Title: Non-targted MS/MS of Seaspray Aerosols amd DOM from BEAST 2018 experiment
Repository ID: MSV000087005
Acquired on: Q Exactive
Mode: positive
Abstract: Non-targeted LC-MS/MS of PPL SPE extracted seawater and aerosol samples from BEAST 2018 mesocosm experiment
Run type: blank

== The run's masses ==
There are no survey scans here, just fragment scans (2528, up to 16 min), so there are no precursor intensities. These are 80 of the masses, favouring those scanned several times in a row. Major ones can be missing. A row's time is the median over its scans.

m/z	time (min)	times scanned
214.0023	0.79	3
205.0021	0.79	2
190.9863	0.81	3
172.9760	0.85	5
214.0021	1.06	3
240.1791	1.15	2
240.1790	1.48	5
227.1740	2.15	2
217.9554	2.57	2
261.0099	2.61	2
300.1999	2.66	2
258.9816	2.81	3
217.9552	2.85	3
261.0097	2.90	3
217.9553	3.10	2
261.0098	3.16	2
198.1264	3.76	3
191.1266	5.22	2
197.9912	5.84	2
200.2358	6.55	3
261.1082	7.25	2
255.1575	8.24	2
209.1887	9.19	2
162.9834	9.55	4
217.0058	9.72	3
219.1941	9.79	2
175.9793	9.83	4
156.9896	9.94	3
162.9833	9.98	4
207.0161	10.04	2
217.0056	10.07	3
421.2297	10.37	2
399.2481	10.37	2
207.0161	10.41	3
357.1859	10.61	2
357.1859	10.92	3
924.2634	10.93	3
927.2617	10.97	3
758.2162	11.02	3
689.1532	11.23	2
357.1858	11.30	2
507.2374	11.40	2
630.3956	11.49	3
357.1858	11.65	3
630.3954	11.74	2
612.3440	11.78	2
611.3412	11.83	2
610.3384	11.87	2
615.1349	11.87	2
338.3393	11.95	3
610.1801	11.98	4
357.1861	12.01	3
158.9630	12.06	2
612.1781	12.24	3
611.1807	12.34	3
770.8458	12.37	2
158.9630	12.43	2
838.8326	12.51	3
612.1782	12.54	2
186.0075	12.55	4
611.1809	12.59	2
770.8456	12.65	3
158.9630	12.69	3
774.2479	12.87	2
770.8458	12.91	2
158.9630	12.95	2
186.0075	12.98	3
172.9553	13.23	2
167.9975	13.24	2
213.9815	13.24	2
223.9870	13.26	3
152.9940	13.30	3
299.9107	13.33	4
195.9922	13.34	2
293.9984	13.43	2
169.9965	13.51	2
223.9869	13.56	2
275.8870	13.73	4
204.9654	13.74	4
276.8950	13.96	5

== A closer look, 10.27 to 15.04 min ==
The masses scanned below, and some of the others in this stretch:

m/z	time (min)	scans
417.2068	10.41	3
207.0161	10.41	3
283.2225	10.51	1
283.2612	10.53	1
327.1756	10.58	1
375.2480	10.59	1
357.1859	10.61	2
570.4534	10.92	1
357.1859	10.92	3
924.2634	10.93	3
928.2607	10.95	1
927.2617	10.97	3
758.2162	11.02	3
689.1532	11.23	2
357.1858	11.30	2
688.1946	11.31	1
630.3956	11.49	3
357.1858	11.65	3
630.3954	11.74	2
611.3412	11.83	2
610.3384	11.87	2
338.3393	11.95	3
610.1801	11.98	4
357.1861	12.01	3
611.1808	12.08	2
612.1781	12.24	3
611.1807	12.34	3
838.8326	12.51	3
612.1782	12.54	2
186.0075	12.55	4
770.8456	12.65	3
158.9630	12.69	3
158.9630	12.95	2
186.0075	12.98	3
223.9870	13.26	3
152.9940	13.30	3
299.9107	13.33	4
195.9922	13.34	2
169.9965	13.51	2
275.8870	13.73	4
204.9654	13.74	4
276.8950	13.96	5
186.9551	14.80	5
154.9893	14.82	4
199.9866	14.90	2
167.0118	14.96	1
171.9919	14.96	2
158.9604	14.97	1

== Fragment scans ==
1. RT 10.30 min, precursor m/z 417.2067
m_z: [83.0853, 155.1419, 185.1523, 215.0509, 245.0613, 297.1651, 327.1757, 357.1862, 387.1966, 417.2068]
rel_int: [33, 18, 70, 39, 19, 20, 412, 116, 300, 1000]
Precursor ion composition C24H33O4S+; no structure assigned.
Peaks: 83.0853 C6H11+; 155.1419 C10H19O+; 185.1523 C11H21O2+; 215.0509 C13H11OS+; 245.0613 C14H13O2S+; 297.1651 C20H25S+; 327.1757 C21H27OS+ (C3H6O3 lost); 357.1862 C22H29O2S+ (C2H4O2 lost); 387.1966 C23H31O3S+ (CH2O lost); 417.2068 C24H33O4S+ (precursor)

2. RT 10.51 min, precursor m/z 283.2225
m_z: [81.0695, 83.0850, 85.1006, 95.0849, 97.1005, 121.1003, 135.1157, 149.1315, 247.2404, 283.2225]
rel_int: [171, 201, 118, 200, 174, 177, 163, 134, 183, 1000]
No formula scored well. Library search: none.

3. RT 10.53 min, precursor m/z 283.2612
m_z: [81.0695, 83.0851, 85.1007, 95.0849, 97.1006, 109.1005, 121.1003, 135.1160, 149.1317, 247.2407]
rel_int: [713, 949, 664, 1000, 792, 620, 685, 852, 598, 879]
The ion is C18H35O2+. Estimated probability 1.00.
Peaks: 81.0695 C6H9+; 83.0851 C6H11+; 85.1007 C6H13+; 95.0849 C7H11+; 97.1006 C7H13+; 109.1005 C8H13+; 121.1003 C9H13+; 135.1160 C10H15+; 149.1317 C11H17+; 247.2407 C18H31+ (2 H2O lost)

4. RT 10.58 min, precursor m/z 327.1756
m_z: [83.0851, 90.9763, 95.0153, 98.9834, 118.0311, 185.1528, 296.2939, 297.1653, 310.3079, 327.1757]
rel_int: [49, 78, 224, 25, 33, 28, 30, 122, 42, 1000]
Best ion formula, uncertain: C15H28NaO6+.

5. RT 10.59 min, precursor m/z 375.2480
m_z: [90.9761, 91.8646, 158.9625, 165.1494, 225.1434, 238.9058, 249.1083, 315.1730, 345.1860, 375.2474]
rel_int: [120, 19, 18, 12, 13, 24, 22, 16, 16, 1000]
The ion is C21H36NaO4+. This ion alone may not settle the call.

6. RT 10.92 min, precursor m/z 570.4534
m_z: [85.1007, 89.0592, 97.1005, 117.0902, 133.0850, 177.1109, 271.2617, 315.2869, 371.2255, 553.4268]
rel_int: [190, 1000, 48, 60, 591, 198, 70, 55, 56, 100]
C29H64NO9+; most likely C29H60O9 as [M+NH4]+. No structure assigned. Estimated probability 0.97. Class: Organooxygen compounds.
Ranked candidates for C29H60O9 [M+NH4]+: CCCCCCCCCCCCCOCCOCCOCCOCCOCCOCCOCCOCCO, p=24%; CCCCCCCCCCCCOCCOCCOCCOCCOCCOCCOCCOCCOC, p=4%; CC(C)CCCCCCCCCCOCCOCCOCCOCCOCCOCCOCCOCCO, p=3%; none of these, p=69%
Peaks: 85.1007 C6H13+; 89.0592 C4H9O2+; 97.1005 C7H13+; 117.0902 C6H13O2+; 133.0850 C6H13O3+; 177.1109 C8H17O4+; 271.2617 C17H35O2+; 371.2255 C16H35O9+; 553.4268 C29H61O9+ (NH3 lost)

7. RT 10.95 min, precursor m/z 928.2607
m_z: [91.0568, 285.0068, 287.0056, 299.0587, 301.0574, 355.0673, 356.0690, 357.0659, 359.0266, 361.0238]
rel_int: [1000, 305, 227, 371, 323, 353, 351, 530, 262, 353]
No formula scored well. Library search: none.

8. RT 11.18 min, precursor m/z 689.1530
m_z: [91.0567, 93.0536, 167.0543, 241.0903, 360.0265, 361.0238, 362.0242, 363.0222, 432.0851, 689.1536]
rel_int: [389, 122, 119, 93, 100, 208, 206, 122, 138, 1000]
No formula scored well. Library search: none.

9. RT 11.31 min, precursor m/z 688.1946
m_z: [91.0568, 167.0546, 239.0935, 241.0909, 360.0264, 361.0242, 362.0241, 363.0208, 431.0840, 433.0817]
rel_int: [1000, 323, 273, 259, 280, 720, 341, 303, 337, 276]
No formula scored well. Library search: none.

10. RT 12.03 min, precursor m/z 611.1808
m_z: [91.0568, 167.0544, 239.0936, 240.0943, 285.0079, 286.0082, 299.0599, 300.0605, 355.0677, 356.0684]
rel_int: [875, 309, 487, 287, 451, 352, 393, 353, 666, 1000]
Reads as siloxane background ion. A better scan would help confirm this. Estimated probability 0.93.

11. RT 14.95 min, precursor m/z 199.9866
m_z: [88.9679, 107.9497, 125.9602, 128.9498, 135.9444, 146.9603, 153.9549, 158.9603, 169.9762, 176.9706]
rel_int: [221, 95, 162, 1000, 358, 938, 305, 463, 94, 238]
Reads as inorganic or metal-containing ion. Estimated probability 0.80.

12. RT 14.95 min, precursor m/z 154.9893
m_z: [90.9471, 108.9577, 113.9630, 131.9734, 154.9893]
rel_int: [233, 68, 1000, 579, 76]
Reads as inorganic or metal-containing ion. Estimated probability 0.80.

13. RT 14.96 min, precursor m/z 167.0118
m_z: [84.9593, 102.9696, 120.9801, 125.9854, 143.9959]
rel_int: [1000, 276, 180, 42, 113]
Reads as inorganic or metal-containing ion. Estimated probability 0.80.

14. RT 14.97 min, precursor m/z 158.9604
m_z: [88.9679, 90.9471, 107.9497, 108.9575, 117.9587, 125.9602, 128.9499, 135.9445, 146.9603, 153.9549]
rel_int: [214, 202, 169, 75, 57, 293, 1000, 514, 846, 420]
Reads as inorganic or metal-containing ion. Estimated probability 0.80.

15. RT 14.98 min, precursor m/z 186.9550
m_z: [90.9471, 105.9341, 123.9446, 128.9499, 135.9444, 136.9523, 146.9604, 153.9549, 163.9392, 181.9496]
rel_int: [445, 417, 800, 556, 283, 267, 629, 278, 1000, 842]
Reads as inorganic or metal-containing ion. Estimated probability 0.80.

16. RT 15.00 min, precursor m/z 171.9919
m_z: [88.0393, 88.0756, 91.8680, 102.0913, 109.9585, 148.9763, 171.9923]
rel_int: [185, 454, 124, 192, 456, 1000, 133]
Reads as inorganic or metal-containing ion. A better scan would help confirm this. Estimated probability 0.78.

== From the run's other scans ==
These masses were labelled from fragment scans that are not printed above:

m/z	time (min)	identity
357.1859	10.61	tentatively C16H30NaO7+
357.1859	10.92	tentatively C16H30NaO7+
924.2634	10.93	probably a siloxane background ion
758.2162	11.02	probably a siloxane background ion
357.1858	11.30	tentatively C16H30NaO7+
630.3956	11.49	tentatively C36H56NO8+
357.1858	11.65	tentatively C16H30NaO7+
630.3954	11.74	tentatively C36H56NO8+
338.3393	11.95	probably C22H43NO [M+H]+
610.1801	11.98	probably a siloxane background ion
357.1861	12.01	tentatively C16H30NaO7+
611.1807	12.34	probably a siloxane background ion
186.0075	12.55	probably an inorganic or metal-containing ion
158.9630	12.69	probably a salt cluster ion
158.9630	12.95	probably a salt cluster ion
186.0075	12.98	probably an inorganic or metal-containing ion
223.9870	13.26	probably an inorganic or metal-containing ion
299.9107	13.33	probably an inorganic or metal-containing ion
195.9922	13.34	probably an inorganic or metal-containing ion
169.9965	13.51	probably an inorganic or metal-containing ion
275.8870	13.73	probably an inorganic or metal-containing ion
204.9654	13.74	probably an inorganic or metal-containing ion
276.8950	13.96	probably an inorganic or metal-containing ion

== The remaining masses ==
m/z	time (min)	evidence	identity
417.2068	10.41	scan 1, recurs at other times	C24H33O4S+ (perhaps background, or a peak's tail)
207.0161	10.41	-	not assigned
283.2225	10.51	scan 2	not assigned
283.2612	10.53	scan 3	C18H35O2+
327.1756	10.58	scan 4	tentatively C15H28NaO6+
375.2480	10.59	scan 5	probably C21H36NaO4+
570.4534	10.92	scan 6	probably C29H60O9 [M+NH4]+, in a PEG-type series, so probably a contaminant
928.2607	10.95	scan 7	not assigned
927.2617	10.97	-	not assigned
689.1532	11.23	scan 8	not assigned
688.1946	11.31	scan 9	not assigned
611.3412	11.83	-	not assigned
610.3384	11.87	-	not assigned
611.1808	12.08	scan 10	probably a siloxane background ion
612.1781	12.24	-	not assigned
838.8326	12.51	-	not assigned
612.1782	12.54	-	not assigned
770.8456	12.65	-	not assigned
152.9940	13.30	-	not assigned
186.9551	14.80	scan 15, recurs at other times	probably an inorganic or metal-containing ion (perhaps background, or a peak's tail)
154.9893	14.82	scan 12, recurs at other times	probably an inorganic or metal-containing ion (perhaps background, or a peak's tail)
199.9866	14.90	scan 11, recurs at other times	probably an inorganic or metal-containing ion (perhaps background, or a peak's tail)
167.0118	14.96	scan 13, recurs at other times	probably an inorganic or metal-containing ion (perhaps background, or a peak's tail)
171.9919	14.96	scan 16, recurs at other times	probably an inorganic or metal-containing ion (perhaps background, or a peak's tail)
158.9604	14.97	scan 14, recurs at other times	probably an inorganic or metal-containing ion (perhaps background, or a peak's tail)